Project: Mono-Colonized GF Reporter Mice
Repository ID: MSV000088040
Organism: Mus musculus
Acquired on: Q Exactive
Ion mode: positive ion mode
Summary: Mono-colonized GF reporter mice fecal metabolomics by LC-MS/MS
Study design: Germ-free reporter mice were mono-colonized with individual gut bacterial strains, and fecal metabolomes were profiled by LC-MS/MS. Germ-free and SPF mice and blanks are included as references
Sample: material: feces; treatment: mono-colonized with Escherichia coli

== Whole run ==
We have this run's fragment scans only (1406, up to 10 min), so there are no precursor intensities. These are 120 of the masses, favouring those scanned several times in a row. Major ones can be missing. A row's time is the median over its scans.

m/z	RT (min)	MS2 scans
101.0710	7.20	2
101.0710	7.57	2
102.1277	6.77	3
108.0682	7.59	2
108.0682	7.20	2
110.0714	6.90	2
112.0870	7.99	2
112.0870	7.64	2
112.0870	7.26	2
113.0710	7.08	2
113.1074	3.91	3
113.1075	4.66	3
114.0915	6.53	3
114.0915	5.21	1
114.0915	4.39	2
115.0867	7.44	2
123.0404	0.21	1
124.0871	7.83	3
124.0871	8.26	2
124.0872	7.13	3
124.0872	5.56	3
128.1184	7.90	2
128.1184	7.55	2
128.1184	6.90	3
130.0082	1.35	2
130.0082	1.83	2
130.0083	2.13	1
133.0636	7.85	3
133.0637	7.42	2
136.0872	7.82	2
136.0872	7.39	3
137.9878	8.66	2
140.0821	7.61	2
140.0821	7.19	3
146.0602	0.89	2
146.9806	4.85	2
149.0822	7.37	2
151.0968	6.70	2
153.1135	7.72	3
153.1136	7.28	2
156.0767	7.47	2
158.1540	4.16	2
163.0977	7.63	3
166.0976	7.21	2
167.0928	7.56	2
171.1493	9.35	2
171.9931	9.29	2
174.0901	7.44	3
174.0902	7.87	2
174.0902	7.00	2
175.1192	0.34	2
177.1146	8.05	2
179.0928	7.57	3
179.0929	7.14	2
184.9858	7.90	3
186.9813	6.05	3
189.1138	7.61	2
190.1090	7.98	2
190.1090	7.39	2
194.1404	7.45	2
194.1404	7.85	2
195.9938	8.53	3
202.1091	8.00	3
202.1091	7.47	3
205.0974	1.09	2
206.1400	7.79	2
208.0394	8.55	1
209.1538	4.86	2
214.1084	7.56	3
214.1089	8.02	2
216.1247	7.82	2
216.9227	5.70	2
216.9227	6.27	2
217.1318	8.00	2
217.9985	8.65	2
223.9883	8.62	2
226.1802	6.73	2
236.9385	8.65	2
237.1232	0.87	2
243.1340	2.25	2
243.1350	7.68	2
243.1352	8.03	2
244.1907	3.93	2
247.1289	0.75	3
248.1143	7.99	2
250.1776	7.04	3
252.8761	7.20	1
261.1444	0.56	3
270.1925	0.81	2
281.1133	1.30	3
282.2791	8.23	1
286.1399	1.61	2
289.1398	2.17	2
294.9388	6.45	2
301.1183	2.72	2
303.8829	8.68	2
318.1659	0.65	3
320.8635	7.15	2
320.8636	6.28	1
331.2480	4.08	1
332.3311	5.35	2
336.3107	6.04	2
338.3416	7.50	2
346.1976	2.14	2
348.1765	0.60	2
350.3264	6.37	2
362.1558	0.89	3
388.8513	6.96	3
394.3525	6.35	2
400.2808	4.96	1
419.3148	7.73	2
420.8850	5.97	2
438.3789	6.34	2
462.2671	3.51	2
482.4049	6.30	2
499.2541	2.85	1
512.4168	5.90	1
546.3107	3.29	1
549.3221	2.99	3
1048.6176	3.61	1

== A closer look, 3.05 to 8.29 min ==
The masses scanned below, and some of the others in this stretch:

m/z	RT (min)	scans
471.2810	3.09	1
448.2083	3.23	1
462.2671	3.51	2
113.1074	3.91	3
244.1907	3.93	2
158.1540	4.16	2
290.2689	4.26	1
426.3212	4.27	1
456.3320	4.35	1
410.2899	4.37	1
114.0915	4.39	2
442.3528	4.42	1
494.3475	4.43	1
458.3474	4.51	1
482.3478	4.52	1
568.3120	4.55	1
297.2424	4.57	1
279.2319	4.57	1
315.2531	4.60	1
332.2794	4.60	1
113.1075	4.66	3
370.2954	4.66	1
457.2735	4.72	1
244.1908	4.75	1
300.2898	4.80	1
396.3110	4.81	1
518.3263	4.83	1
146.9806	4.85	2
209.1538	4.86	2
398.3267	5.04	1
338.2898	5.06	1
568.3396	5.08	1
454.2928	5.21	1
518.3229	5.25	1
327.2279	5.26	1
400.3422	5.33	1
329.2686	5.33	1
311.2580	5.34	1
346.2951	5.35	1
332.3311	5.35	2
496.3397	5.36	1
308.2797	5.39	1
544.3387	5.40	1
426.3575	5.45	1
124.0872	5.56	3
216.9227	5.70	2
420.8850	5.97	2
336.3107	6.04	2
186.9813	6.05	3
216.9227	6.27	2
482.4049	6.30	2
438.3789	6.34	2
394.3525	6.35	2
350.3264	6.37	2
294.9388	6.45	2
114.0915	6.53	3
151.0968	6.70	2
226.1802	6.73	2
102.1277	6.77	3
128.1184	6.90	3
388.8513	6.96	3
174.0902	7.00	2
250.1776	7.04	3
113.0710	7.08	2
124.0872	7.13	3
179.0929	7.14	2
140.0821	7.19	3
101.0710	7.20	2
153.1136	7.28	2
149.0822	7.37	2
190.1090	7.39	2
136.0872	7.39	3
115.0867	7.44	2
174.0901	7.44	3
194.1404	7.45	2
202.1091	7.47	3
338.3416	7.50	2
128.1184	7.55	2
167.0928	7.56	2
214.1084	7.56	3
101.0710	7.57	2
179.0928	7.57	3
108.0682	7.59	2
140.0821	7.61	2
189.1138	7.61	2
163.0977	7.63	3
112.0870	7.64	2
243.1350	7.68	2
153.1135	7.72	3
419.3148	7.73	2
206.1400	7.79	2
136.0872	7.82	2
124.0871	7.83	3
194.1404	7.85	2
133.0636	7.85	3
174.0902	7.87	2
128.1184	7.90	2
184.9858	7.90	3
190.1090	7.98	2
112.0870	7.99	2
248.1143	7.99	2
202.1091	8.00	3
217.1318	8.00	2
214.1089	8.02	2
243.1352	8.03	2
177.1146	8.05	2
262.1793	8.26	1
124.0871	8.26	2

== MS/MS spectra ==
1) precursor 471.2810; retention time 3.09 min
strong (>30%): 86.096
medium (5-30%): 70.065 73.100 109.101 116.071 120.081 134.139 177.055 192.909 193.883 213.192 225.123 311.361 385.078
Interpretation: Likely formula C22H38N4O7 ([M+H]+, ion C22H39N4O7+). This scan alone may not settle the call. Confidence 0.91.
Peaks: 225.123 C11H17N2O3+ | 177.055 C10H9O3+ | 120.081 C8H10N+ | 116.071 C5H10NO2+ | 109.101 C8H13+ | 86.096 C5H12N+ | 70.065 C4H8N+

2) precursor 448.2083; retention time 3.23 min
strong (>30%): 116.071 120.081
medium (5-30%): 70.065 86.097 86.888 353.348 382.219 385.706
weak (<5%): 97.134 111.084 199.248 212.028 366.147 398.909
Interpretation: Likely formula C22H29N3O7 ([M+H]+, ion C22H30N3O7+). Confidence 0.88. Class: Carboxylic acids and derivatives.
Peaks: 120.081 C8H10N+ | 116.071 C5H10NO2+ | 86.097 C5H12N+ | 70.065 C4H8N+

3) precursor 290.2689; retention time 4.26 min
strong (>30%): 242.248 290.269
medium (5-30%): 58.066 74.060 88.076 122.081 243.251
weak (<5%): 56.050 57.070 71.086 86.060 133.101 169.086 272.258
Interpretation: Ion formula C16H36NO3+; adduct and structure open. Confidence 0.99. Class: Organonitrogen compounds.
Peaks: 290.269 precursor | 272.258 C16H34NO2+ loss of H2O | 242.248 C15H32NO+ loss of CH4O2 | 133.101 C10H13+ | 122.081 C4H12NO3+ loss of C12H24 | 88.076 C4H10NO+ | 86.060 C4H8NO+ | 74.060 C3H8NO+ | 71.086 C5H11+ | 58.066 C3H8N+ | 57.070 C4H9+ | 56.050 C3H6N+

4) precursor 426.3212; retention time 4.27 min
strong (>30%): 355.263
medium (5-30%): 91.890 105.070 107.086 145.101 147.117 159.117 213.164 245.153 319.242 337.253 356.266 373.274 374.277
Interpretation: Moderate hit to cholic acid, CC(CCC(=O)O)C1CCC2C3C(O)CC4CC(O)CCC4(C)C3CC(O)C12C; C24H40O5 as [M+NH4]+. The formula is firmer than the structure. Belongs to Lipids and lipid-like molecules > Steroids and steroid derivatives.
Peaks: 373.274 C24H37O3+ loss of 2 H2O + NH3 | 355.263 C24H35O2+ | 337.253 C24H33O+ | 213.164 C16H21+ | 159.117 C12H15+ | 147.117 C11H15+ | 145.101 C11H13+ | 107.086 C8H11+ | 105.070 C8H9+

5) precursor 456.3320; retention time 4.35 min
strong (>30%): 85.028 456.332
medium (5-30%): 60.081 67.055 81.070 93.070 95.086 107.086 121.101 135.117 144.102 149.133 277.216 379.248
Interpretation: CAR 18:2;O2, C25H45NO6, [M+H]+; acylcarnitine by its class-specific fragments.
Peaks: 456.332 precursor | 379.248 C22H35O5+ | 277.216 C18H29O2+ loss of C7H17NO4 | 149.133 C11H17+ | 144.102 C7H14NO2+ | 135.117 C10H15+ | 121.101 C9H13+ | 107.086 C8H11+ | 95.086 C7H11+ | 93.070 C7H9+ | 85.028 C4H5O2+ | 81.070 C6H9+ | 67.055 C5H7+ | 60.081 C3H10N+

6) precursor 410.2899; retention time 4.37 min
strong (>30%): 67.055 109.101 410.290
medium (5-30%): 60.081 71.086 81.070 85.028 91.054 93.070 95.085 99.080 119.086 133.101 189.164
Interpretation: Level 3: CAR 16:3;O | C23H39NO5 | [M+H]+.
Peaks: 410.290 precursor | 189.164 C14H21+ | 133.101 C10H13+ | 119.086 C9H11+ | 109.101 C8H13+ | 99.080 C6H11O+ | 95.085 C7H11+ | 93.070 C7H9+ | 91.054 C7H7+ | 85.028 C4H5O2+ | 81.070 C6H9+ | 71.086 C5H11+ | 67.055 C5H7+ | 60.081 C3H10N+

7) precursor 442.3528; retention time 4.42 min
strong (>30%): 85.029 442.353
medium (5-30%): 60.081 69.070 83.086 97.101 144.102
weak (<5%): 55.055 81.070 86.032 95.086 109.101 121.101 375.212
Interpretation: acylcarnitine; CAR 18:1;O; C25H47NO5; [M+H]+.
Peaks: 442.353 precursor | 144.102 C7H14NO2+ | 97.101 C7H13+ | 85.029 C4H5O2+ | 83.086 C6H11+ | 69.070 C5H9+ | 60.081 C3H10N+

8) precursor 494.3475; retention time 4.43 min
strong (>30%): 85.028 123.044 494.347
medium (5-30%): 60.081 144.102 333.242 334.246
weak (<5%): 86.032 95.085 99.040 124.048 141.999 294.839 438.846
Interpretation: CAR 21:4;O2, C28H47NO6, [M+H]+; acylcarnitine by its class-specific fragments. Only the carbons, unsaturation and extra oxygens of the chain are known.
Peaks: 494.347 precursor | 333.242 C21H33O3+ loss of C7H15NO3 | 144.102 C7H14NO2+ | 123.044 C7H7O2+ | 95.085 C7H11+ | 85.028 C4H5O2+ | 60.081 C3H10N+

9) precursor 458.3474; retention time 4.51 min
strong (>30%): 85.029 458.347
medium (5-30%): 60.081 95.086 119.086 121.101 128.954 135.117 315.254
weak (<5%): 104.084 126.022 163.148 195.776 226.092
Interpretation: [M+H]+ of CAR 18:1;O2, C25H47NO6 (rule-based lipid annotation).
Peaks: 458.347 precursor | 315.254 C18H35O4+ loss of C7H13NO2 | 163.148 C12H19+ | 135.117 C10H15+ | 121.101 C9H13+ | 119.086 C9H11+ | 95.086 C7H11+ | 85.029 C4H5O2+ | 60.081 C3H10N+

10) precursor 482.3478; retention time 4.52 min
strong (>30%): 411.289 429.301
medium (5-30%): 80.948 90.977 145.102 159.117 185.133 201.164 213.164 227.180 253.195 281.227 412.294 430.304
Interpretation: Likely formula C27H44O6 ([M+NH4]+, ion C27H48NO6+). Confidence 0.96. Class: Steroids and steroid derivatives.
Peaks: 429.301 C27H41O4+ loss of 2 H2O + NH3 | 411.289 C27H39O3+ | 253.195 C19H25+ | 227.180 C17H23+ | 213.164 C16H21+ | 201.164 C15H21+ | 185.133 C14H17+ | 159.117 C12H15+ | 145.102 C11H13+

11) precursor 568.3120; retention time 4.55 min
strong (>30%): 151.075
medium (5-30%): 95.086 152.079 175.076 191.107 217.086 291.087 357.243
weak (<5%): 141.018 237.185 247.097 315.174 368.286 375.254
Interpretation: Likely formula C29H42O10 ([M+NH4]+, ion C29H46NO10+). Confidence 0.97.
Peaks: 375.254 C23H35O4+ loss of C6H11NO6 | 357.243 C23H33O3+ | 291.087 C15H15O6+ | 217.086 C13H13O3+ | 191.107 C12H15O2+ | 175.076 C11H11O2+ | 151.075 C9H11O2+ | 141.018 C6H5O4+ | 95.086 C7H11+

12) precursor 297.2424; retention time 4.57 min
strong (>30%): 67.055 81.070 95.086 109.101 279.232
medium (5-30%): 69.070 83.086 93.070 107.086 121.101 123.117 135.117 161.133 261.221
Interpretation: Tentatively the lipid FA 18:1;O2 (C18H34O4, [M+H-H2O]+). Confidence 0.55.
Peaks: 279.232 C18H31O2+ loss of H2O | 261.221 C18H29O+ loss of 2 H2O | 161.133 C12H17+ | 135.117 C10H15+ loss of C8H18O3 | 123.117 C9H15+ loss of C9H18O3 | 121.101 C9H13+ loss of C9H20O3 | 109.101 C8H13+ loss of C10H20O3 | 107.086 C8H11+ loss of C10H22O3 | 95.086 C7H11+ | 93.070 C7H9+ | 83.086 C6H11+ | 81.070 C6H9+ | 69.070 C5H9+ | 67.055 C5H7+

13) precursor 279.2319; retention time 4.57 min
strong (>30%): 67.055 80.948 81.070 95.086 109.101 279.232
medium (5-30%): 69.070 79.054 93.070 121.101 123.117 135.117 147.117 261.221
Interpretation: Comes out with scan 12, and the two masses fit one molecule, C18H34O4, as [M+H-H2O]+ there and [M+H-2H2O]+ here. That would make the ion C18H31O2+.
Peaks: 279.232 precursor | 261.221 C18H29O+ loss of H2O | 147.117 C11H15+ loss of C7H16O2 | 135.117 C10H15+ loss of C8H16O2 | 123.117 C9H15+ loss of C9H16O2 | 121.101 C9H13+ loss of C9H18O2 | 109.101 C8H13+ loss of C10H18O2 | 95.086 C7H11+ loss of C11H20O2 | 93.070 C7H9+ loss of C11H22O2 | 81.070 C6H9+ loss of C12H22O2 | 79.054 C6H7+ | 69.070 C5H9+ | 67.055 C5H7+

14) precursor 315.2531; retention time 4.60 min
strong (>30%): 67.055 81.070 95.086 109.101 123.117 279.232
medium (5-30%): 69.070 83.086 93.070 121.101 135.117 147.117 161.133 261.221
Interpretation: Comes out with scan 12, and together they fit one molecule, C18H34O4, as [M+H-H2O]+ there and [M+H]+ here. So this ion is probably C18H35O4+.
Peaks: 279.232 C18H31O2+ loss of 2 H2O | 261.221 C18H29O+ loss of 3 H2O | 161.133 C12H17+ | 147.117 C11H15+ | 135.117 C10H15+ | 123.117 C9H15+ loss of C9H20O4 | 121.101 C9H13+ | 109.101 C8H13+ | 95.086 C7H11+ | 93.070 C7H9+ | 83.086 C6H11+ | 81.070 C6H9+ | 69.070 C5H9+ | 67.055 C5H7+
Structure candidates for C18H34O4 [M+H]+, most likely first: 18-hydroxy-(9,10)-epoxy-octadecanoate, O=C(O)CCCCCCCC1OC1CCCCCCCCO, p=10% | something else, p=90%

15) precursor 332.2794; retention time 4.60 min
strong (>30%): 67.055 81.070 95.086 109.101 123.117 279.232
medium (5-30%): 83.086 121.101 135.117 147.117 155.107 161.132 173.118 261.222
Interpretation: Elutes with scan 12, and the two masses fit one molecule, C18H34O4, as [M+H-H2O]+ there and [M+NH4]+ here. So this ion is probably C18H38NO4+.
Peaks: 279.232 C18H31O2+ loss of 2 H2O + NH3 | 261.222 C18H29O+ | 173.118 C9H17O3+ loss of C9H21NO | 161.132 C12H17+ | 155.107 C9H15O2+ | 147.117 C11H15+ | 135.117 C10H15+ | 123.117 C9H15+ | 121.101 C9H13+ | 109.101 C8H13+ | 95.086 C7H11+ | 83.086 C6H11+ | 81.070 C6H9+ | 67.055 C5H7+

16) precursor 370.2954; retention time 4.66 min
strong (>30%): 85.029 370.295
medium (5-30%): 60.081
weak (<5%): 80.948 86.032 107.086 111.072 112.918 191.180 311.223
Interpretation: [M+H]+ of CAR 14:1, C21H39NO4 (rule-based lipid annotation).
Peaks: 370.295 precursor | 311.223 C18H31O4+ loss of C3H9N | 191.180 C14H23+ loss of C7H17NO4 | 85.029 C4H5O2+ | 60.081 C3H10N+

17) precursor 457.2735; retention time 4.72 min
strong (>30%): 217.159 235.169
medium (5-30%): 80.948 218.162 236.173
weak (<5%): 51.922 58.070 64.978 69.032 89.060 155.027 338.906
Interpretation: Tentative formulas, best first: C23H41N2O5S+ 0.54. Top candidate: [M+H]+ of C23H40N2O5S. If C23H41N2O5S+: assigned product ions: 235.169 C15H23O2+, 217.159 C15H21O+.

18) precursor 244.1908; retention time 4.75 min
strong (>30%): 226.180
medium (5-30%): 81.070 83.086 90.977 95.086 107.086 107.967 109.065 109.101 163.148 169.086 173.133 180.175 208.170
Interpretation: Likely formula C13H25NO3 ([M+H]+, ion C13H26NO3+). Confidence 0.93. Class: Fatty Acyls.
Peaks: 226.180 C13H24NO2+ loss of H2O | 208.170 C13H22NO+ loss of 2 H2O | 180.175 C12H22N+ loss of CH2O2 + H2O | 173.133 C13H17+ | 163.148 C12H19+ | 109.101 C8H13+ loss of C5H13NO3 | 109.065 C7H9O+ | 107.086 C8H11+ | 95.086 C7H11+ loss of C6H15NO3 | 83.086 C6H11+ loss of C7H15NO3 | 81.070 C6H9+ loss of C7H17NO3
Structure candidates for C13H25NO3 [M+H]+, most likely first: 13-amino-13-oxotridecanoic acid, NC(=O)CCCCCCCCCCCC(=O)O (in silico), p=13% | N-Undecanoylglycine, CCCCCCCCCCC(=O)NCC(=O)O, p=5% | something else, p=82%

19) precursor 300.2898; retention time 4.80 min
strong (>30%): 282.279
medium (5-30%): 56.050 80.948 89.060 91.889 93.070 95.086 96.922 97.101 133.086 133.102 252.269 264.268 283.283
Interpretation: Ion formula C18H38NO2+; adduct and structure open. Confidence 1.00.
Peaks: 282.279 C18H36NO+ loss of H2O | 264.268 C18H34N+ loss of 2 H2O | 252.269 C17H34N+ loss of CH4O2 | 133.102 C10H13+ | 97.101 C7H13+ | 95.086 C7H11+ | 93.070 C7H9+ | 56.050 C3H6N+

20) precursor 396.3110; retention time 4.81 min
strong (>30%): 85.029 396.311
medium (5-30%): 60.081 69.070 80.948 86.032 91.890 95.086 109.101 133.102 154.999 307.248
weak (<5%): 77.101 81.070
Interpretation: Ion formula C23H42NO4+; adduct and structure open. Confidence 1.00. Class: Fatty Acyls.
Peaks: 396.311 precursor | 133.102 C10H13+ | 109.101 C8H13+ | 95.086 C7H11+ | 85.029 C4H5O2+ | 81.070 C6H9+ | 69.070 C5H9+ | 60.081 C3H10N+

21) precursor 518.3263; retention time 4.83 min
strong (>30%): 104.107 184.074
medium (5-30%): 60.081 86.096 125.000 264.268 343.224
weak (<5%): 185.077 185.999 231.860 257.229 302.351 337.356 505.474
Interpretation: LPC 18:3, C26H48NO7P, [M+H]+; lysophosphatidylcholine by its class-specific fragments.
Peaks: 343.224 C15H36O6P+ loss of C11H13NO | 264.268 C18H34N+ | 184.074 C5H15NO4P+ | 125.000 C2H6O4P+ | 104.107 C5H14NO+ | 86.096 C5H12N+ | 60.081 C3H10N+

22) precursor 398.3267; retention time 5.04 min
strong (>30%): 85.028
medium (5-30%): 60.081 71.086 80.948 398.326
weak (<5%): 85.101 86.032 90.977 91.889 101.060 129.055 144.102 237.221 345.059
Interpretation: Ion formula C23H44NO4+; adduct and structure open. Confidence 1.00. Class: Fatty Acyls.
Peaks: 398.326 precursor | 129.055 C6H9O3+ | 85.028 C4H5O2+ | 71.086 C5H11+ | 60.081 C3H10N+

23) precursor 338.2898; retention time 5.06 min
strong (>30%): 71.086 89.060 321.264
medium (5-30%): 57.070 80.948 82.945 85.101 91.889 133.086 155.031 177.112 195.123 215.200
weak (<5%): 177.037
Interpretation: Likely formula C17H36O5 ([M+NH4]+, ion C17H40NO5+). Confidence 0.97. Class: Organooxygen compounds.
Peaks: 321.264 C17H37O5+ loss of NH3 | 195.123 C8H19O5+ loss of C9H21N | 85.101 C6H13+ | 71.086 C5H11+ | 57.070 C4H9+
Structure candidates for C17H36O5 [M+NH4]+, most likely first: 2-[2-[2-(2-nonoxyethoxy)ethoxy]ethoxy]ethanol, CCCCCCCCCOCCOCCOCCOCCO, p=29% | 2-[2-[2-[2-(7-methyloctoxy)ethoxy]ethoxy]ethoxy]ethanol, CC(C)CCCCCCOCCOCCOCCOCCO, p=18% | 2-[2-[2-[2-(6-methyloctoxy)ethoxy]ethoxy]ethoxy]ethanol, CCC(C)CCCCCOCCOCCOCCOCCO, p=9% | something else, p=44%

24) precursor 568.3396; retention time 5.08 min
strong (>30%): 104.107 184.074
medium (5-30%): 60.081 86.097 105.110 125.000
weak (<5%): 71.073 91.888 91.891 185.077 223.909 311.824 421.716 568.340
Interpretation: lysophosphatidylcholine; LPC 22:6; C30H50NO7P; [M+H]+.
Peaks: 568.340 precursor | 184.074 C5H15NO4P+ | 125.000 C2H6O4P+ | 104.107 C5H14NO+ | 86.097 C5H12N+ | 60.081 C3H10N+

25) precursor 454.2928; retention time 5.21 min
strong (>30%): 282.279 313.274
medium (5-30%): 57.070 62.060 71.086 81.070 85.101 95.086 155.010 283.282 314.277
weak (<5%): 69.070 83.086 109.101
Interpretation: [M+H]+ of LPE 16:0, C21H44NO7P (rule-based lipid annotation).
Peaks: 313.274 C19H37O3+ loss of C2H8NO4P | 282.279 C18H36NO+ loss of C3H9O6P | 155.010 C3H8O5P+ | 95.086 C7H11+ | 85.101 C6H13+ | 81.070 C6H9+ | 71.086 C5H11+ | 62.060 C2H8NO+ | 57.070 C4H9+

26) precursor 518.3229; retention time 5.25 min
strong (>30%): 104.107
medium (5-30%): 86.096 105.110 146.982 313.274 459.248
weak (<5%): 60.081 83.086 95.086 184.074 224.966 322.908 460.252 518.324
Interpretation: LPC 16:0, C24H50NO7P, [M+Na]+ (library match). (lysophosphatidylcholine).
Peaks: 518.324 precursor | 459.248 C21H41NaO7P+ loss of C3H9N | 313.274 C19H37O3+ | 146.982 C2H5NaO4P+ | 104.107 C5H14NO+ | 95.086 C7H11+ | 86.096 C5H12N+ | 60.081 C3H10N+

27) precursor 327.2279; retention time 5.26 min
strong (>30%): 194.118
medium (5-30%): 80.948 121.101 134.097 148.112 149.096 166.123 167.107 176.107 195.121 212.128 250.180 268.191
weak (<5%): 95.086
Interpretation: Likely formula C17H27NO4 ([M+NH4]+, ion C17H31N2O4+). Confidence 0.97.
Peaks: 268.191 C15H26NO3+ loss of C2H5NO | 250.180 C15H24NO2+ loss of C2H7NO2 | 212.128 C11H18NO3+ loss of C6H13NO | 194.118 C11H16NO2+ loss of C6H15NO2 | 176.107 C11H14NO+ | 167.107 C10H15O2+ loss of C7H16N2O2 | 166.123 C10H16NO+ loss of C7H15NO3 | 149.096 C10H13O+ loss of C7H18N2O3 | 148.112 C10H14N+ loss of C7H17NO4 | 134.097 C9H12N+ loss of C8H19NO4 | 121.101 C9H13+ | 95.086 C7H11+

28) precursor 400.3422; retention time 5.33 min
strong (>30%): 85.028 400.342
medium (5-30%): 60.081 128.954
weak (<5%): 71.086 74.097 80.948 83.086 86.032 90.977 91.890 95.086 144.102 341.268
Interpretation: Ion formula C23H46NO4+; adduct and structure open. Confidence 1.00. Class: Fatty Acyls.
Peaks: 400.342 precursor | 341.268 C20H37O4+ loss of C3H9N | 85.028 C4H5O2+ | 60.081 C3H10N+

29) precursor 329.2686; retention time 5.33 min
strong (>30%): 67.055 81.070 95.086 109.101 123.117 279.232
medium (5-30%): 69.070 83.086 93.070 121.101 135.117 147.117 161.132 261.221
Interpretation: Likely formula C19H36O4 ([M+H]+, ion C19H37O4+). Confidence 0.86.
Peaks: 279.232 C18H31O2+ | 261.221 C18H29O+ | 161.132 C12H17+ | 147.117 C11H15+ | 135.117 C10H15+ | 123.117 C9H15+ | 121.101 C9H13+ | 109.101 C8H13+ | 95.086 C7H11+ | 93.070 C7H9+ | 83.086 C6H11+ | 81.070 C6H9+ | 69.070 C5H9+ | 67.055 C5H7+

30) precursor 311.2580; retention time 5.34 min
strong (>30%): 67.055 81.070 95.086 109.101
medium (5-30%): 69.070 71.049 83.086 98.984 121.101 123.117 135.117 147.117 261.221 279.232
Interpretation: Appears at about the same time as scan 29, and the two masses fit one molecule, C19H36O4, as [M+H]+ there and [M+H-H2O]+ here. So this ion is probably C19H35O3+.
Peaks: 279.232 C18H31O2+ loss of CH4O | 261.221 C18H29O+ | 147.117 C11H15+ | 135.117 C10H15+ loss of C9H20O3 | 123.117 C9H15+ loss of C10H20O3 | 121.101 C9H13+ loss of C10H22O3 | 109.101 C8H13+ | 95.086 C7H11+ | 83.086 C6H11+ | 81.070 C6H9+ | 71.049 C4H7O+ | 69.070 C5H9+ | 67.055 C5H7+

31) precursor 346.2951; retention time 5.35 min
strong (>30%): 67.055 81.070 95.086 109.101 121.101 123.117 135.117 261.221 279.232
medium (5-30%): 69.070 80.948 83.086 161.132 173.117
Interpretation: Elutes with scan 29, and the two masses fit one molecule, C19H36O4, as [M+H]+ there and [M+NH4]+ here. So this ion is probably C19H40NO4+.
Peaks: 279.232 C18H31O2+ | 261.221 C18H29O+ | 173.117 C9H17O3+ loss of C10H23NO | 161.132 C12H17+ | 135.117 C10H15+ | 123.117 C9H15+ | 121.101 C9H13+ | 109.101 C8H13+ | 95.086 C7H11+ | 83.086 C6H11+ | 81.070 C6H9+ | 69.070 C5H9+ | 67.055 C5H7+

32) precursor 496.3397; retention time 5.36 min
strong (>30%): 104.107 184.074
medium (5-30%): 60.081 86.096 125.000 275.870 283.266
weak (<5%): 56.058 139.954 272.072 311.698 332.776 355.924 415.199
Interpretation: [M+H]+ of LPC 16:0, C24H50NO7P (rule-based lipid annotation). The spectrum gives chain length, not branching or attachment site.
Peaks: 184.074 C5H15NO4P+ | 125.000 C2H6O4P+ | 104.107 C5H14NO+ | 86.096 C5H12N+ | 60.081 C3H10N+

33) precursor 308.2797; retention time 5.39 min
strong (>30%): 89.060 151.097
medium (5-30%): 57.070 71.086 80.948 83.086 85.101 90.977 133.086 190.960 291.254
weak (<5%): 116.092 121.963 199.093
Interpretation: Likely formula C16H34O4 ([M+NH4]+, ion C16H38NO4+). Confidence 0.97. Class: Organooxygen compounds.
Peaks: 291.254 C16H35O4+ loss of NH3 | 151.097 C6H15O4+ loss of C10H23N | 85.101 C6H13+ | 83.086 C6H11+ | 71.086 C5H11+ | 57.070 C4H9+
Structure candidates for C16H34O4 [M+NH4]+, most likely first: 2-[2-(2-decoxyethoxy)ethoxy]ethanol, CCCCCCCCCCOCCOCCOCCO, p=49% | 2-[2-[2-(8-methylnonoxy)ethoxy]ethoxy]ethanol, CC(C)CCCCCCCOCCOCCOCCO, p=14% | 2-[2-[2-(3-methylnonoxy)ethoxy]ethoxy]ethanol, CCCCCCC(C)CCOCCOCCOCCO, p=6% | 2-[2-[2-(7-methylnonoxy)ethoxy]ethoxy]ethanol, CCC(C)CCCCCCOCCOCCOCCO, p=4% | something else, p=27%

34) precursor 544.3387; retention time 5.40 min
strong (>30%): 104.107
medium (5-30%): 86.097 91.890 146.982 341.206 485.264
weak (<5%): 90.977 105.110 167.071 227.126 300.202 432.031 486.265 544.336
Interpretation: Likely formula C26H52NO7P ([M+Na]+, ion C26H52NNaO7P+). Confidence 0.95. Class: Glycerophospholipids.
Peaks: 544.336 precursor | 485.264 C23H43NaO7P+ loss of C3H9N | 146.982 C2H5NaO4P+ | 104.107 C5H14NO+ | 86.097 C5H12N+

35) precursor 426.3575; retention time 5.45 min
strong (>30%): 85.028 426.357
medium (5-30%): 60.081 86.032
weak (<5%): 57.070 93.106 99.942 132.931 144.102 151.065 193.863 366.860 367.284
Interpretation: Ion formula C25H48NO4+; adduct and structure open. Confidence 1.00. Class: Fatty Acyls.
Peaks: 426.357 precursor | 367.284 C22H39O4+ loss of C3H9N | 144.102 C7H14NO2+ | 85.028 C4H5O2+ | 60.081 C3H10N+

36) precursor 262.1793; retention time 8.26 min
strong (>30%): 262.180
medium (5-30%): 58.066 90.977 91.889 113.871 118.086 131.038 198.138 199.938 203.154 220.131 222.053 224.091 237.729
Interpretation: Ion formula probably C16H24NO2+. This scan alone may not settle the call.

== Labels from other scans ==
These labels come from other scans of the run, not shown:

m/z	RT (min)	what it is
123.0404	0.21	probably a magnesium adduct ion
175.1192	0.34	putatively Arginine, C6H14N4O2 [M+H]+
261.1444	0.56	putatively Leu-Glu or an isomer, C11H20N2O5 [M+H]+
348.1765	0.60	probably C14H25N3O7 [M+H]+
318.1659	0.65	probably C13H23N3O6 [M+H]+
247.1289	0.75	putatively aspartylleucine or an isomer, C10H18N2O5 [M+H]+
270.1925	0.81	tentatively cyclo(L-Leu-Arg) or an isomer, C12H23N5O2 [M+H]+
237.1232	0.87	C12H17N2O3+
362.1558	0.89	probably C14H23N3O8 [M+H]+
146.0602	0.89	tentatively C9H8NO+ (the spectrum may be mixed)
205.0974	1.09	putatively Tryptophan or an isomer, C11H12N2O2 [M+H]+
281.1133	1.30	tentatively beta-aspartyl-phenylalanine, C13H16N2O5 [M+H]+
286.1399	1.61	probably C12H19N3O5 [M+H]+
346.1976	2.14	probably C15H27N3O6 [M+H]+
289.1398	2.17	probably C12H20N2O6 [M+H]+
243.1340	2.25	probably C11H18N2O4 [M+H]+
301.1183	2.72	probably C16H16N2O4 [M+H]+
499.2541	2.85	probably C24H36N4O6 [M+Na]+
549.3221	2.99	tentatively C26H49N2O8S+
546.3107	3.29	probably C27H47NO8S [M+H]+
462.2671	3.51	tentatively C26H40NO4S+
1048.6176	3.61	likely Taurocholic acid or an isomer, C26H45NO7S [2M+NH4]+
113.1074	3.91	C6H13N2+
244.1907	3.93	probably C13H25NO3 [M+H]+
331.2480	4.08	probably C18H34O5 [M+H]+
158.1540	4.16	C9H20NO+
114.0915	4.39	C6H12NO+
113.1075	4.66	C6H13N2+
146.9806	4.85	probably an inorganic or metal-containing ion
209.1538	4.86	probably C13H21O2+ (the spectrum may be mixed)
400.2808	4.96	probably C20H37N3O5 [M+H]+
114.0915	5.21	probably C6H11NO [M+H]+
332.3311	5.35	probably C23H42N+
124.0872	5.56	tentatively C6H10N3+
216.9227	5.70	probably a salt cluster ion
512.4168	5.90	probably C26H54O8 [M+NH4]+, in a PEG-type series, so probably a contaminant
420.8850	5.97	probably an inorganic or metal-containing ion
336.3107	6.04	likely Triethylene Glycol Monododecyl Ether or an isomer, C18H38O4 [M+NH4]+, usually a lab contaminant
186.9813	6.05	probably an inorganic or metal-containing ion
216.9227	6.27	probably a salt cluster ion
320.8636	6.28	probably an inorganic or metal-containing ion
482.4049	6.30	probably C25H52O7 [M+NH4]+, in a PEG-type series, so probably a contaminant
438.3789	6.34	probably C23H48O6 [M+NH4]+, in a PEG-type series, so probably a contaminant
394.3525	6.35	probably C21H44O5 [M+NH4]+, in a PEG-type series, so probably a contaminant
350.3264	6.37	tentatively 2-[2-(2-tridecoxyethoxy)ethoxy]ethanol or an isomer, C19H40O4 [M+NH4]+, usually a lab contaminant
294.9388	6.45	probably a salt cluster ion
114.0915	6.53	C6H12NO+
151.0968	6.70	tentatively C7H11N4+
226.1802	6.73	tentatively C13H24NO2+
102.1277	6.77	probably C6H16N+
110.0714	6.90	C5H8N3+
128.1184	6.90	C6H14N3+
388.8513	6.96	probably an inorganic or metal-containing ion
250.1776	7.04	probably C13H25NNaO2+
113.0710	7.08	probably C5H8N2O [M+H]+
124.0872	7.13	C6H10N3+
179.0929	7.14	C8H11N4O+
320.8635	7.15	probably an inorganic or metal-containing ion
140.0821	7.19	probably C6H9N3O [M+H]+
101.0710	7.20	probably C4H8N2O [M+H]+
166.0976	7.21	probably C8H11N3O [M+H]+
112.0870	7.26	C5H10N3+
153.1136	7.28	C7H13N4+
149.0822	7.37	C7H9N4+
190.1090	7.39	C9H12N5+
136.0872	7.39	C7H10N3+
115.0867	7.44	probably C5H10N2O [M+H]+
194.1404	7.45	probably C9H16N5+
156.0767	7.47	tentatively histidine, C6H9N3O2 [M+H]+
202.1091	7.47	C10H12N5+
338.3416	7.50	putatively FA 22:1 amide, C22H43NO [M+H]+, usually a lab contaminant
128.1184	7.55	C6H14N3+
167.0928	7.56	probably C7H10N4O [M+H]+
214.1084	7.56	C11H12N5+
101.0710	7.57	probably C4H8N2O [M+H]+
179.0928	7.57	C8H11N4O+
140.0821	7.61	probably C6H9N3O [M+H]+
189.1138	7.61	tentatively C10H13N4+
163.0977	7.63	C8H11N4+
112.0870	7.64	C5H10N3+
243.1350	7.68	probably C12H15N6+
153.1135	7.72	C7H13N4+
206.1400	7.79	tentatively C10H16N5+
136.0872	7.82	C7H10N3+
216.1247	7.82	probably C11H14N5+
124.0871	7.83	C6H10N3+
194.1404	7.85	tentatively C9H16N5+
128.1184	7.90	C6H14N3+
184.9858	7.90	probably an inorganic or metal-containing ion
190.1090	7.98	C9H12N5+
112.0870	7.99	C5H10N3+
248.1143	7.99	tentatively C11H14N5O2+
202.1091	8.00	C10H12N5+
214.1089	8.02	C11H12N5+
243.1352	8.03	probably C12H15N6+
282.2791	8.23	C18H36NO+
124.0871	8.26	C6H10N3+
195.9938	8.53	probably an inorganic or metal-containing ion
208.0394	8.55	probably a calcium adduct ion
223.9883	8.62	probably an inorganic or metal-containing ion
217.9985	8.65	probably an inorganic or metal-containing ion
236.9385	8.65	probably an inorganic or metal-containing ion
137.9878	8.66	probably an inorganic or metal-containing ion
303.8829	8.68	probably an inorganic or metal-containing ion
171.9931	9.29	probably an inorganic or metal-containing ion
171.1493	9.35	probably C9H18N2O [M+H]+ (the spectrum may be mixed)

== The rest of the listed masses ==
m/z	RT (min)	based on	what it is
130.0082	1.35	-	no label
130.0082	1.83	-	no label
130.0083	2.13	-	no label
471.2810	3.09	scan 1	probably C22H38N4O7 [M+H]+
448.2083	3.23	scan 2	probably C22H29N3O7 [M+H]+
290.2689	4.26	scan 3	C16H36NO3+
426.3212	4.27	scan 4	tentatively cholic acid or an isomer, C24H40O5 [M+NH4]+
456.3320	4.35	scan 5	CAR 18:2;O2, C25H45NO6 [M+H]+
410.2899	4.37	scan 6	CAR 16:3;O, C23H39NO5 [M+H]+
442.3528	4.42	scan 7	CAR 18:1;O, C25H47NO5 [M+H]+
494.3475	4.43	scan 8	CAR 21:4;O2, C28H47NO6 [M+H]+
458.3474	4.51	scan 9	CAR 18:1;O2, C25H47NO6 [M+H]+
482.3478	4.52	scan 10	probably C27H44O6 [M+NH4]+
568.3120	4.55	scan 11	probably C29H42O10 [M+NH4]+
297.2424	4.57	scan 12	tentatively FA 18:1;O2, C18H34O4 [M+H-H2O]+
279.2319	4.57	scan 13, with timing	probably [M+H-2H2O]+ of the molecule that gives 297.2424 (tentatively FA 18:1;O2)
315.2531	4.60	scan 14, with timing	probably [M+H]+ of the molecule that gives 297.2424 (tentatively FA 18:1;O2)
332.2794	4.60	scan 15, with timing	probably [M+NH4]+ of the molecule that gives 297.2424 (tentatively FA 18:1;O2)
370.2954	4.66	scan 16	CAR 14:1, C21H39NO4 [M+H]+
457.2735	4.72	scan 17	no label
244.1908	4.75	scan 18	probably C13H25NO3 [M+H]+
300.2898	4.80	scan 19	C18H38NO2+
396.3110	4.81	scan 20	C23H42NO4+
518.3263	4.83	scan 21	LPC 18:3, C26H48NO7P [M+H]+
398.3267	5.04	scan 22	C23H44NO4+
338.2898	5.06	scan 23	probably C17H36O5 [M+NH4]+
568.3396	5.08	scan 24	LPC 22:6, C30H50NO7P [M+H]+
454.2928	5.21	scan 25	LPE 16:0, C21H44NO7P [M+H]+
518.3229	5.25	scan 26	putatively LPC 16:0, C24H50NO7P [M+Na]+
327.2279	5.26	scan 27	probably C17H27NO4 [M+NH4]+
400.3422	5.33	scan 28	C23H46NO4+
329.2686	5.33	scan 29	probably C19H36O4 [M+H]+
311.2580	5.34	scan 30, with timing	probably [M+H-H2O]+ of the molecule that gives 329.2686 (C19H36O4)
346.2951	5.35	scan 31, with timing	probably [M+NH4]+ of the molecule that gives 329.2686 (C19H36O4)
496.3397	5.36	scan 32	LPC 16:0, C24H50NO7P [M+H]+
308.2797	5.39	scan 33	probably C16H34O4 [M+NH4]+
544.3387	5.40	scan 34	probably C26H52NO7P [M+Na]+
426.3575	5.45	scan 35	C25H48NO4+
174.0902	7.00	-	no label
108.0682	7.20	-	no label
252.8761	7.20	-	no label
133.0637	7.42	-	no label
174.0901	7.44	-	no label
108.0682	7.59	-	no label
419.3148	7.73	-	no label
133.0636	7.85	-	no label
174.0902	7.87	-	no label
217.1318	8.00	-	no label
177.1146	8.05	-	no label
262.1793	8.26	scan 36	tentatively C16H24NO2+

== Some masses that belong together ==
- At 4.57 min, 4 masses probably come from one molecule, tentatively FA 18:1;O2 (C18H34O4): 297.2424 [M+H-H2O]+, 315.2531 [M+H]+, 332.2794 [M+NH4]+ and 279.2319 [M+H-2H2O]+.
- At 5.33 min, 3 masses probably come from one molecule, C19H36O4: 329.2686 [M+H]+, 346.2951 [M+NH4]+ and 311.2580 [M+H-H2O]+.